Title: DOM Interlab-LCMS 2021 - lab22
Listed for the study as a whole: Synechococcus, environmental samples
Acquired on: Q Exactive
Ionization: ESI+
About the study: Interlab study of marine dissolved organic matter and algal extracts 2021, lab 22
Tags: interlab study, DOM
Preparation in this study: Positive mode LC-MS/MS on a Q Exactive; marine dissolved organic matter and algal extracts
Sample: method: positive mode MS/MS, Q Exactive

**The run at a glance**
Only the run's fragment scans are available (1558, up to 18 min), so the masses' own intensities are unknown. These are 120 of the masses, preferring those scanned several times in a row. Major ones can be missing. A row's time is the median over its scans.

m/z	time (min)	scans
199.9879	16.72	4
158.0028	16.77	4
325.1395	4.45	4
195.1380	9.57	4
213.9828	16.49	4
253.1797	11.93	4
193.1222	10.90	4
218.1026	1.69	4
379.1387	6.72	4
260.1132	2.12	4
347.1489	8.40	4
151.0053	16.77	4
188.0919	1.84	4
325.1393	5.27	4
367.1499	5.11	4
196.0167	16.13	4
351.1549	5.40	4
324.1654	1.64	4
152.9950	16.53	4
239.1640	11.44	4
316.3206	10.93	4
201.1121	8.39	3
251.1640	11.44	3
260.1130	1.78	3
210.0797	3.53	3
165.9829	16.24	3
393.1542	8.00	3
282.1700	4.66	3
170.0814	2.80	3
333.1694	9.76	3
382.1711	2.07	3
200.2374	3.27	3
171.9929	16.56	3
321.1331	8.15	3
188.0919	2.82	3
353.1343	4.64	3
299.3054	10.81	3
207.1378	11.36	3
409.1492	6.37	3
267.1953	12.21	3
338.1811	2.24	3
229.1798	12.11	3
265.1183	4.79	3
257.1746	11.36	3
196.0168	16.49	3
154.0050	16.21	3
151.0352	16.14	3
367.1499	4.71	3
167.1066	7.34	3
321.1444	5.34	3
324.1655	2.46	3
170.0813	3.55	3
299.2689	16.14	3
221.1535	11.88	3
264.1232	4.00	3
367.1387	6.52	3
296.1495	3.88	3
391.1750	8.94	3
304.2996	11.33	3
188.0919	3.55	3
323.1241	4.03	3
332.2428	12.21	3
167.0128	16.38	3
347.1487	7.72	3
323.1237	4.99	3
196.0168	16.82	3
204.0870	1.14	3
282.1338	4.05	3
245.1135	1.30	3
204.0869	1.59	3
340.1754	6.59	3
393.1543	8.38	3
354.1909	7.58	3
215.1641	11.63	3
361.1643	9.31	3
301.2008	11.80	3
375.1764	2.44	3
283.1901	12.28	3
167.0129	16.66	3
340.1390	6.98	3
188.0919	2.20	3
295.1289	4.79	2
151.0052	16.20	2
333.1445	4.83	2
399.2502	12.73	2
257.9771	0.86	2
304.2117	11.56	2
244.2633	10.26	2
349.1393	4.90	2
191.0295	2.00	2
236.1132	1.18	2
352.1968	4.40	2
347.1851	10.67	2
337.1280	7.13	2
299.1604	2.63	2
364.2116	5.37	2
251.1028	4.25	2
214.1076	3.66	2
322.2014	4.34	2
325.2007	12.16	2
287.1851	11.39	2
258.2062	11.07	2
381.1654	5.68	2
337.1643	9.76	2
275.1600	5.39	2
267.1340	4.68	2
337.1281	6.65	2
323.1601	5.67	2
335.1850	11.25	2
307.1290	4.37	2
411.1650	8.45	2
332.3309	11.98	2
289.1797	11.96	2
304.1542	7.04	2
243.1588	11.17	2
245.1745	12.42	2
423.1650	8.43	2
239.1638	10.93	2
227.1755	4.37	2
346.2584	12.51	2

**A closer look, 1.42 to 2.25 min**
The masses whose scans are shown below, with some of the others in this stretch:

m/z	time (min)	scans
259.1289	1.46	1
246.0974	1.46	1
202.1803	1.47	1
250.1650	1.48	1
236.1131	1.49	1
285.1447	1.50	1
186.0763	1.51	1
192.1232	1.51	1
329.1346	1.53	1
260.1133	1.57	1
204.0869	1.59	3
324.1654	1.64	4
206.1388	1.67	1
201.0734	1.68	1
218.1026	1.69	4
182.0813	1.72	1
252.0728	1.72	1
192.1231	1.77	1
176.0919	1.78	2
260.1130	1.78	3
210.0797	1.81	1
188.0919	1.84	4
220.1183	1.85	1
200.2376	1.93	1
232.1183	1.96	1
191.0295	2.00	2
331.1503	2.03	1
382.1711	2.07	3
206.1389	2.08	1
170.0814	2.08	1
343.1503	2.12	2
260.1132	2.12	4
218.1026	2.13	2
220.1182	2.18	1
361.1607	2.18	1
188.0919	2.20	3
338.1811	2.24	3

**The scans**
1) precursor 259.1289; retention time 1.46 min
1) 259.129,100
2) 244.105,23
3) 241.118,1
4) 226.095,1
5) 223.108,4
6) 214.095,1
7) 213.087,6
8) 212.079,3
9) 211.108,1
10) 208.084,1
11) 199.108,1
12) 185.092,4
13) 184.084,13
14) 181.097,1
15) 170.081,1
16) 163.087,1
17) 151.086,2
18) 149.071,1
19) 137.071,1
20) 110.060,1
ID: Ion C11H19N2O5+, likely [M+H]+ of C11H18N2O5; structure open. Confidence 1.00.
Candidates for C11H18N2O5 [M+H]+, with the chance of each: aplysiapalythine C, CN=C1CC(O)(CO)CC(NCC(=O)O)=C1OC: 29% | COC1=C(NC=C(O)CO)CC(O)(CO)CC1=N (in silico): 6% | none of these: 65%
Peak assignments: 151.086: C8H11N2O+ | 170.081: C8H12NO3+ | 184.084: C8H12N2O3+• | 185.092: C8H13N2O3+ | 199.108: C9H15N2O3+ | 211.108: C10H15N2O3+ | 212.079: C9H12N2O4+• | 213.087: C9H13N2O4+ | 223.108: C11H15N2O3+ | 241.118: C11H17N2O4+ | 244.105: C10H16N2O5+• | 259.129: C11H19N2O5+ (precursor)

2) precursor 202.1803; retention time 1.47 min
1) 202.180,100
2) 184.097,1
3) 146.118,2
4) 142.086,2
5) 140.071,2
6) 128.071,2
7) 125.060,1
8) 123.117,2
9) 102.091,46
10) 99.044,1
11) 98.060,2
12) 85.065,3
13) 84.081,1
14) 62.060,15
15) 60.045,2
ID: Level 2: 4-Hydroxy-1-(2-hydroxyethyl)-2,2,6,6-tetramethylpiperidine | C11H23NO2 | [M+H]+ | CC1(C)CC(O)CC(C)(C)N1CCO.
Peak assignments: 62.060: C2H8NO+ | 84.081: C5H10N+ tetrahydropyridinium (piperidine type) | 85.065: C5H9O+ | 102.091: C5H12NO+ | 123.117: C9H15+ | 146.118: C7H16NO2+ | 202.180: C11H24NO2+ (precursor)

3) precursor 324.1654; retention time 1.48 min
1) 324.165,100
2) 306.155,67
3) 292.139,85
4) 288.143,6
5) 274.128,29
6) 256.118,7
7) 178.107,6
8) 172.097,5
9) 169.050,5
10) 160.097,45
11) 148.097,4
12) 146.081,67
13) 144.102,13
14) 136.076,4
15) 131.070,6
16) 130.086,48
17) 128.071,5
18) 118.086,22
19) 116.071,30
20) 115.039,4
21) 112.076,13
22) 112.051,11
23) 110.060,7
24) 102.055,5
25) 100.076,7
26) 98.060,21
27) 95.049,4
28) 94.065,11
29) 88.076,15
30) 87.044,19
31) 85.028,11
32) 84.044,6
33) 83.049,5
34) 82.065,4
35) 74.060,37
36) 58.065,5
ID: The ion is C13H26NO8+. Confidence 0.97.
Peak assignments: 58.065: C3H8N+ | 74.060: C3H8NO+ | 82.065: C5H8N+ | 83.049: C5H7O+ | 84.044: C4H6NO+ | 85.028: C4H5O2+ | 87.044: C4H7O2+ | 88.076: C4H10NO+ | 94.065: C6H8N+ | 95.049: C6H7O+ | 98.060: C5H8NO+ | 100.076: C5H10NO+ | 102.055: C4H8NO2+ | 110.060: C6H8NO+ | 112.076: C6H10NO+ | 115.039: C5H7O3+ | 116.071: C5H10NO2+ | 118.086: C5H12NO2+ | 128.071: C6H10NO2+ | 130.086: C6H12NO2+ | 131.070: C6H11O3+ | 136.076: C8H10NO+ | 144.102: C7H14NO2+ | 146.081: C6H12NO3+ | 148.097: C6H14NO3+ | 160.097: C7H14NO3+ | 169.050: C8H9O4+ | 172.097: C8H14NO3+ | 178.107: C7H16NO4+ | 256.118: C12H18NO5+ | 274.128: C12H20NO6+ | 288.143: C13H22NO6+ | 292.139: C12H22NO7+ | 306.155: C13H24NO7+ | 324.165: C13H26NO8+ (precursor)

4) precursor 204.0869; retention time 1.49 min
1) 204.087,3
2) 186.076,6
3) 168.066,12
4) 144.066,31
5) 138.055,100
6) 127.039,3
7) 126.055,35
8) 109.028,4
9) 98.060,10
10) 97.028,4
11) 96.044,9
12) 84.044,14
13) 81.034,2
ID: The ion is C8H14NO5+. May be an in-source fragment. Confidence 1.00.
Peak assignments: 84.044: C4H6NO+ | 96.044: C5H6NO+ | 98.060: C5H8NO+ | 109.028: C6H5O2+ | 126.055: C6H8NO2+ | 138.055: C7H8NO2+ | 144.066: C6H10NO3+ | 168.066: C8H10NO3+ | 186.076: C8H12NO4+ | 204.087: C8H14NO5+ (precursor)

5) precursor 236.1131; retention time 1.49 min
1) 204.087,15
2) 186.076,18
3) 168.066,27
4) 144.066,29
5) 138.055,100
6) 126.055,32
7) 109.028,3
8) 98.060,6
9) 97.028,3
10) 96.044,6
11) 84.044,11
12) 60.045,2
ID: Neutral formula C9H17NO6 ([M+H]+); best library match Methyl 2-acetamido-2-deoxy-beta-D-glucopyranoside, SMILES C1(O)C(CO)OC(OC)C(NC(C)=O)C1O. No standard was run, so an isomer is possible.
Peak assignments: 84.044: C4H6NO+ | 96.044: C5H6NO+ | 126.055: C6H8NO2+ | 138.055: C7H8NO2+ | 144.066: C6H10NO3+ | 168.066: C8H10NO3+ | 186.076: C8H12NO4+ | 204.087: C8H14NO5+ HexNAc oxonium

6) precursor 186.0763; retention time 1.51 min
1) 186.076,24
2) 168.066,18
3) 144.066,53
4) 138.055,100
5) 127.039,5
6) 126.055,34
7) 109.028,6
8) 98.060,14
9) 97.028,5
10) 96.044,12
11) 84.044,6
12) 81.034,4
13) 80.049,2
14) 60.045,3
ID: The ion is C8H12NO4+. May be an in-source fragment. Confidence 1.00.
Peak assignments: 84.044: C4H6NO+ | 96.044: C5H6NO+ | 97.028: C5H5O2+ | 98.060: C5H8NO+ | 109.028: C6H5O2+ | 126.055: C6H8NO2+ | 127.039: C6H7O3+ | 138.055: C7H8NO2+ | 144.066: C6H10NO3+ | 168.066: C8H10NO3+ | 186.076: C8H12NO4+ (precursor)

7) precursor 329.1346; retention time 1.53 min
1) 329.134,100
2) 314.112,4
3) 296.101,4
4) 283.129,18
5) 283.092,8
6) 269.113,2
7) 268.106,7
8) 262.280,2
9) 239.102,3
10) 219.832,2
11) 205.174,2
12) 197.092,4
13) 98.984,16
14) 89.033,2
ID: Ion C14H21N2O7+, likely [M+H]+ of C14H20N2O7; structure open. Confidence 0.95. Likely class: Carboxylic acids and derivatives.
Candidates for C14H20N2O7 [M+H]+, with the chance of each: CC=C(NC1=C(OC)C(=NCC(=O)O)CC(O)(CO)C1)C(=O)O: 48% | COC1=C(NCC(=O)O)CC(=CO)C=C1NC(C(=O)O)C(C)O: 10% | none of these: 42%
Peak assignments: 197.092: C9H13N2O3+ | 239.102: C11H15N2O4+ | 268.106: C12H16N2O5+• | 269.113: C12H17N2O5+ | 283.092: C12H15N2O6+ | 283.129: C13H19N2O5+ | 296.101: C13H16N2O6+• | 314.112: C13H18N2O7+• | 329.134: C14H21N2O7+ (precursor)

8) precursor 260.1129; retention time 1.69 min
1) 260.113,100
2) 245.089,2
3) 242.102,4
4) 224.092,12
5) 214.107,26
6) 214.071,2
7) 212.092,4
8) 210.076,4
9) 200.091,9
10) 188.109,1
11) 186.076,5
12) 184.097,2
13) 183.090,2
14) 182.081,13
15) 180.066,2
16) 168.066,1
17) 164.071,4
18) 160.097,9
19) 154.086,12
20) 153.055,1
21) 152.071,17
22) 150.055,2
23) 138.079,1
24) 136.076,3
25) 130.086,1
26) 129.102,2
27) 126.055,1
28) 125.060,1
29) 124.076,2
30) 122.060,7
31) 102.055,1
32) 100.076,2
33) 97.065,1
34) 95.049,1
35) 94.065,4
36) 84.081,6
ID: Ion C11H18NO6+, likely [M+H]+ of C11H17NO6; structure open. Confidence 0.96.
Peak assignments: 84.081: C5H10N+ | 94.065: C6H8N+ | 95.049: C6H7O+ | 100.076: C5H10NO+ | 102.055: C4H8NO2+ | 122.060: C7H8NO+ | 124.076: C7H10NO+ | 125.060: C7H9O2+ | 130.086: C6H12NO2+ | 136.076: C8H10NO+ | 150.055: C8H8NO2+ | 152.071: C8H10NO2+ | 154.086: C8H12NO2+ | 160.097: C7H14NO3+ | 164.071: C9H10NO2+ | 168.066: C8H10NO3+ | 180.066: C9H10NO3+ | 182.081: C9H12NO3+ | 184.097: C9H14NO3+ | 186.076: C8H12NO4+ | 200.091: C9H14NO4+ | 210.076: C10H12NO4+ | 212.092: C10H14NO4+ | 214.071: C9H12NO5+ | 214.107: C10H16NO4+ | 224.092: C11H14NO4+ | 242.102: C11H16NO5+ | 260.113: C11H18NO6+ (precursor)

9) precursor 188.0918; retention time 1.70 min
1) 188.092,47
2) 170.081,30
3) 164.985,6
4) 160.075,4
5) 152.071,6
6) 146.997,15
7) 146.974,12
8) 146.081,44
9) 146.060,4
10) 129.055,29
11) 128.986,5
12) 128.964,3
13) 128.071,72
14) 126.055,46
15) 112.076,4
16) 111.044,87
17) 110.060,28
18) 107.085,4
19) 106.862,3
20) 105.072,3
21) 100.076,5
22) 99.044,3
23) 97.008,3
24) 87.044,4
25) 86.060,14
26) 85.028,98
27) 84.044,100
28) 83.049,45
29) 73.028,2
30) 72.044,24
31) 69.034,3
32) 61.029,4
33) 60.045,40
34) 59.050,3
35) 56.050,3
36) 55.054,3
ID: The ion is C8H14NO4+. Confidence 1.00. Likely class: Organooxygen compounds.
Peak assignments: 60.045: C2H6NO+ | 61.029: C2H5O2+ | 72.044: C3H6NO+ | 83.049: C5H7O+ | 84.044: C4H6NO+ | 85.028: C4H5O2+ | 86.060: C4H8NO+ | 100.076: C5H10NO+ | 110.060: C6H8NO+ | 111.044: C6H7O2+ | 126.055: C6H8NO2+ | 128.071: C6H10NO2+ | 129.055: C6H9O3+ | 146.081: C6H12NO3+ | 152.071: C8H10NO2+ | 170.081: C8H12NO3+ | 188.092: C8H14NO4+ (precursor)

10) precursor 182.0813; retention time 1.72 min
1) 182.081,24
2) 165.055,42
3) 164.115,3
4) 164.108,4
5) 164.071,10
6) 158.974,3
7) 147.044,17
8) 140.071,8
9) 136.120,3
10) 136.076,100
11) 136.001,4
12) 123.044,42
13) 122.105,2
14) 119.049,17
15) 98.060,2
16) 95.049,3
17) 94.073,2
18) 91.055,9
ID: [M+H]+, C9H11NO3, NC(Cc1ccc(O)cc1)C(=O)O, Tyrosine [level 2].
Peak assignments: 91.055: C7H7+ | 95.049: C6H7O+ | 119.049: C8H7O+ | 123.044: C7H7O2+ | 136.076: C8H10NO+ | 147.044: C9H7O2+ | 165.055: C9H9O3+ | 182.081: C9H12NO3+ (precursor)

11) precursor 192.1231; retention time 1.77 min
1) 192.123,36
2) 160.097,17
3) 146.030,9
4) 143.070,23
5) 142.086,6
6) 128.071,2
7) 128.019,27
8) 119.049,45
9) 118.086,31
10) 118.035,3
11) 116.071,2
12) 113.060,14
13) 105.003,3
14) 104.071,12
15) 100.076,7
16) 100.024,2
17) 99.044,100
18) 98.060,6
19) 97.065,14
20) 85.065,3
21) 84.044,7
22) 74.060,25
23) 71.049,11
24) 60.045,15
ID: The ion is C8H18NO4+. Confidence 1.00.
Peak assignments: 60.045: C2H6NO+ | 71.049: C4H7O+ | 74.060: C3H8NO+ | 84.044: C4H6NO+ | 97.065: C6H9O+ | 98.060: C5H8NO+ | 99.044: C5H7O2+ | 100.076: C5H10NO+ | 104.071: C4H10NO2+ | 113.060: C6H9O2+ | 118.086: C5H12NO2+ | 142.086: C7H12NO2+ | 143.070: C7H11O3+ | 160.097: C7H14NO3+ | 192.123: C8H18NO4+ (precursor)

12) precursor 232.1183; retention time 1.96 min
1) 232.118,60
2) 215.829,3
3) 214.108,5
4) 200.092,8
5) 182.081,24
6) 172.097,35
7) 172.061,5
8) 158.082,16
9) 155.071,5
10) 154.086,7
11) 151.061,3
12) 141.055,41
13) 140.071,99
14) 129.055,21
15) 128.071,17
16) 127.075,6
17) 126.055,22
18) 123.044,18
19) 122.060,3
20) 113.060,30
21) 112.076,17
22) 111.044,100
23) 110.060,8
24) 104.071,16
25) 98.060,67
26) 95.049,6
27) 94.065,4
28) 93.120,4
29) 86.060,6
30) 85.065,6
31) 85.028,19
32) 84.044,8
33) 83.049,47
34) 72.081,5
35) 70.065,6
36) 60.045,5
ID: The ion is C10H18NO5+. Confidence 1.00.
Peak assignments: 60.045: C2H6NO+ | 70.065: C4H8N+ | 72.081: C4H10N+ | 83.049: C5H7O+ | 84.044: C4H6NO+ | 85.028: C4H5O2+ | 85.065: C5H9O+ | 86.060: C4H8NO+ | 94.065: C6H8N+ | 95.049: C6H7O+ | 98.060: C5H8NO+ | 104.071: C4H10NO2+ | 110.060: C6H8NO+ | 111.044: C6H7O2+ | 112.076: C6H10NO+ | 113.060: C6H9O2+ | 123.044: C7H7O2+ | 126.055: C6H8NO2+ | 127.075: C7H11O2+ | 128.071: C6H10NO2+ | 129.055: C6H9O3+ | 140.071: C7H10NO2+ | 141.055: C7H9O3+ | 154.086: C8H12NO2+ | 155.071: C8H11O3+ | 158.082: C7H12NO3+ | 172.061: C7H10NO4+ | 172.097: C8H14NO3+ | 182.081: C9H12NO3+ | 200.092: C9H14NO4+ | 214.108: C10H16NO4+ | 232.118: C10H18NO5+ (precursor)

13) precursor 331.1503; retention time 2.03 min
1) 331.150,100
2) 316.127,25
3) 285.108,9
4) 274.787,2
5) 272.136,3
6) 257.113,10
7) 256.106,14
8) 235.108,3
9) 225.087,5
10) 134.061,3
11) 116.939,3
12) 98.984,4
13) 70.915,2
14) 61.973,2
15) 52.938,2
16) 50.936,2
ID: Ion C14H23N2O7+, likely [M+H]+ of C14H22N2O7; structure open. Confidence 0.94.
Peak assignments: 134.061: C8H8NO+ | 225.087: C10H13N2O4+ | 235.108: C12H15N2O3+ | 256.106: C11H16N2O5+• | 257.113: C11H17N2O5+ | 272.136: C12H20N2O5+• | 285.108: C12H17N2O6+ | 316.127: C13H20N2O7+• | 331.150: C14H23N2O7+ (precursor)

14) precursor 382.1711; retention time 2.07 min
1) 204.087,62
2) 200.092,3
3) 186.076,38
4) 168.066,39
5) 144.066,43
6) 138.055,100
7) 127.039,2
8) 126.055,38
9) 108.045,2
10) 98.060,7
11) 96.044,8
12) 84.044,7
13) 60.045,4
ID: Ion C15H28NO10+, likely [M+H]+ of C15H27NO10; structure open. Confidence 0.99. Likely class: Organooxygen compounds.
Peak assignments: 84.044: C4H6NO+ | 96.044: C5H6NO+ | 98.060: C5H8NO+ | 126.055: C6H8NO2+ | 138.055: C7H8NO2+ | 144.066: C6H10NO3+ | 168.066: C8H10NO3+ | 186.076: C8H12NO4+ | 204.087: C8H14NO5+

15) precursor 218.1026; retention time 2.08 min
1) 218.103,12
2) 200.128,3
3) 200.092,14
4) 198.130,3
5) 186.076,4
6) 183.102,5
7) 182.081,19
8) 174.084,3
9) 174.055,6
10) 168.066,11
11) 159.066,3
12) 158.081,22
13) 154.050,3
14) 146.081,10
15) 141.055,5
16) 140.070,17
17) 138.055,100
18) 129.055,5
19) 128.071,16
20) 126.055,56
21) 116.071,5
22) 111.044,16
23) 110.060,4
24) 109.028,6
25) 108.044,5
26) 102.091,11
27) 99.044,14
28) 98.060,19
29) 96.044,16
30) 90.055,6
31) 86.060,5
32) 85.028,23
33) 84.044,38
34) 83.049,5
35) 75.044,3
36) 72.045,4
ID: The ion is C9H16NO5+. May be an in-source fragment. Confidence 1.00.
Peak assignments: 72.045: C3H6NO+ | 83.049: C5H7O+ | 84.044: C4H6NO+ | 85.028: C4H5O2+ | 86.060: C4H8NO+ | 90.055: C3H8NO2+ | 96.044: C5H6NO+ | 98.060: C5H8NO+ | 99.044: C5H7O2+ | 102.091: C5H12NO+ | 108.044: C6H6NO+ | 109.028: C6H5O2+ | 110.060: C6H8NO+ | 111.044: C6H7O2+ | 116.071: C5H10NO2+ | 126.055: C6H8NO2+ | 128.071: C6H10NO2+ | 129.055: C6H9O3+ | 138.055: C7H8NO2+ | 140.070: C7H10NO2+ | 141.055: C7H9O3+ | 146.081: C6H12NO3+ | 158.081: C7H12NO3+ | 168.066: C8H10NO3+ | 182.081: C9H12NO3+ | 200.092: C9H14NO4+ | 218.103: C9H16NO5+ (precursor)

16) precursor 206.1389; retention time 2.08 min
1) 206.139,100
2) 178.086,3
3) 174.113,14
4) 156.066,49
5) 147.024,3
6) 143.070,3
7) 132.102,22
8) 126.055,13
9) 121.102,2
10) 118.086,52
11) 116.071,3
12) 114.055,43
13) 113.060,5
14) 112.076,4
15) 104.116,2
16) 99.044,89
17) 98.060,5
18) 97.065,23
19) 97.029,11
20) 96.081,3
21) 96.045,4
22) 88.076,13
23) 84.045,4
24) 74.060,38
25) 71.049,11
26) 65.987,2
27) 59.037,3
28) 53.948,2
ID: The ion is C9H20NO4+. Confidence 0.94.
Peak assignments: 71.049: C4H7O+ | 74.060: C3H8NO+ | 84.045: C4H6NO+ | 88.076: C4H10NO+ | 97.029: C5H5O2+ | 97.065: C6H9O+ | 98.060: C5H8NO+ | 99.044: C5H7O2+ | 112.076: C6H10NO+ | 113.060: C6H9O2+ | 118.086: C5H12NO2+ | 126.055: C6H8NO2+ | 132.102: C6H14NO2+ | 174.113: C8H16NO3+ | 206.139: C9H20NO4+ (precursor)

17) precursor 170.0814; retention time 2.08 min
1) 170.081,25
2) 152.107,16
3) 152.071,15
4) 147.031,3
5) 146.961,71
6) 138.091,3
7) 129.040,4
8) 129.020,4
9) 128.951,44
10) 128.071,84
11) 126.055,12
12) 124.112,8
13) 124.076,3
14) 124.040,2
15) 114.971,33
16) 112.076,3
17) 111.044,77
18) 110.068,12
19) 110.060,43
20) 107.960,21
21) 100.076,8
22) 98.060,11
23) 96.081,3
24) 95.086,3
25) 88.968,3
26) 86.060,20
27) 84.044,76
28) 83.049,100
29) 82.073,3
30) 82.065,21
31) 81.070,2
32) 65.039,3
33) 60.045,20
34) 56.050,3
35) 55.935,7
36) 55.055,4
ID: The ion is C8H12NO3+. Confidence 1.00.
Peak assignments: 55.055: C4H7+ | 60.045: C2H6NO+ | 82.065: C5H8N+ | 83.049: C5H7O+ | 84.044: C4H6NO+ | 86.060: C4H8NO+ | 98.060: C5H8NO+ | 100.076: C5H10NO+ | 110.060: C6H8NO+ | 111.044: C6H7O2+ | 126.055: C6H8NO2+ | 128.071: C6H10NO2+ | 152.071: C8H10NO2+ | 170.081: C8H12NO3+ (precursor)

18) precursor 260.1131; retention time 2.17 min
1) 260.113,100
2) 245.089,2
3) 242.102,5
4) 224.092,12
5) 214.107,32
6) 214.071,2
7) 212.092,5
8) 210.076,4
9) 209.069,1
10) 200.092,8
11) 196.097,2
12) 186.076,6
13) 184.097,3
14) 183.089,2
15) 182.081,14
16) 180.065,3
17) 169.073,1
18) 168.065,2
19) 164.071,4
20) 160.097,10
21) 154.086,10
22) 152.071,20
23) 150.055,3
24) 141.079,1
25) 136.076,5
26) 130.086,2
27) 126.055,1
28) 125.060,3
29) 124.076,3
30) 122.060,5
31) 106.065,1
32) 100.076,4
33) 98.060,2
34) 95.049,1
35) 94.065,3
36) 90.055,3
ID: Ion C11H18NO6+, likely [M+H]+ of C11H17NO6; structure open. Confidence 0.97.
Peak assignments: 90.055: C3H8NO2+ | 94.065: C6H8N+ | 98.060: C5H8NO+ | 100.076: C5H10NO+ | 122.060: C7H8NO+ | 124.076: C7H10NO+ | 125.060: C7H9O2+ | 126.055: C6H8NO2+ | 130.086: C6H12NO2+ | 136.076: C8H10NO+ | 150.055: C8H8NO2+ | 152.071: C8H10NO2+ | 154.086: C8H12NO2+ | 160.097: C7H14NO3+ | 164.071: C9H10NO2+ | 168.065: C8H10NO3+ | 180.065: C9H10NO3+ | 182.081: C9H12NO3+ | 184.097: C9H14NO3+ | 186.076: C8H12NO4+ | 196.097: C10H14NO3+ | 200.092: C9H14NO4+ | 210.076: C10H12NO4+ | 212.092: C10H14NO4+ | 214.071: C9H12NO5+ | 214.107: C10H16NO4+ | 224.092: C11H14NO4+ | 242.102: C11H16NO5+ | 260.113: C11H18NO6+ (precursor)

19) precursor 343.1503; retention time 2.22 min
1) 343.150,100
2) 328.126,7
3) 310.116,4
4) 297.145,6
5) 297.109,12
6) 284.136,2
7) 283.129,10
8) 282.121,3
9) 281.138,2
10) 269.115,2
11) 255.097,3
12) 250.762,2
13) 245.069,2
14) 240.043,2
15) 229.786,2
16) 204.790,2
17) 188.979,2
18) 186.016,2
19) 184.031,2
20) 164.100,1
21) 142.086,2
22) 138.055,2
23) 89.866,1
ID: Best ion formula, uncertain: C15H23N2O7+. Confidence 0.73.
Peak assignments: 138.055: C7H8NO2+ | 142.086: C7H12NO2+ | 186.016: C7H6O6+• | 245.069: C13H11NO4+• | 255.097: C11H15N2O5+ | 282.121: C13H18N2O5+• | 283.129: C13H19N2O5+ | 284.136: C13H20N2O5+• | 297.109: C13H17N2O6+ | 297.145: C14H21N2O5+ | 310.116: C14H18N2O6+• | 328.126: C14H20N2O7+• | 343.150: C15H23N2O7+ (precursor)

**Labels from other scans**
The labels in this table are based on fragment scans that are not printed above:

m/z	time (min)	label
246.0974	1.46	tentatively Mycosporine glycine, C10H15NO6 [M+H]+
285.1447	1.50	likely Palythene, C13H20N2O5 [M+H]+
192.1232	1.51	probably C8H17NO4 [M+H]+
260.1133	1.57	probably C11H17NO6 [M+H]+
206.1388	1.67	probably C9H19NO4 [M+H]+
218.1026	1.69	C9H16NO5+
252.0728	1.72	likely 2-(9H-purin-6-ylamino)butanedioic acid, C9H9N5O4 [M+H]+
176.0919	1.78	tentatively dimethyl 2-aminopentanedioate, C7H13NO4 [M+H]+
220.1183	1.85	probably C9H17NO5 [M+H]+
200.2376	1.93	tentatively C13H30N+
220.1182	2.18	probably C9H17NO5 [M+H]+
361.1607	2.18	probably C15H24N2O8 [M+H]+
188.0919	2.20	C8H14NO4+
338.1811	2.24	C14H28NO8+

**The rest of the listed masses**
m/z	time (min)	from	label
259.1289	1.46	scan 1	probably C11H18N2O5 [M+H]+
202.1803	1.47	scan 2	putatively 4-Hydroxy-1-(2-hydroxyethyl)-2,2,6,6-tetramethylpiperidine, C11H23NO2 [M+H]+, usually a lab contaminant
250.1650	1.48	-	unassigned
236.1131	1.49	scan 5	putatively Methyl 2-acetamido-2-deoxy-beta-D-glucopyranoside, C9H17NO6 [M+H]+
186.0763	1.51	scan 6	C8H12NO4+
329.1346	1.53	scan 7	probably C14H20N2O7 [M+H]+
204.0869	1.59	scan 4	C8H14NO5+
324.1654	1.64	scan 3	C13H26NO8+
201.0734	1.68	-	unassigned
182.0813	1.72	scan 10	putatively Tyrosine, C9H11NO3 [M+H]+
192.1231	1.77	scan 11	C8H18NO4+
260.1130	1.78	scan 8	probably C11H17NO6 [M+H]+
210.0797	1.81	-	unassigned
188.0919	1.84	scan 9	C8H14NO4+
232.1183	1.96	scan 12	C10H18NO5+
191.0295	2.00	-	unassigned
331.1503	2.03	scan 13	probably C14H22N2O7 [M+H]+
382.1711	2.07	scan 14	probably C15H27NO10 [M+H]+
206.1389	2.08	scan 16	C9H20NO4+
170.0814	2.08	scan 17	C8H12NO3+
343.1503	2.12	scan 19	tentatively C15H23N2O7+
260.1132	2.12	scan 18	probably C11H17NO6 [M+H]+
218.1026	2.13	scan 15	C9H16NO5+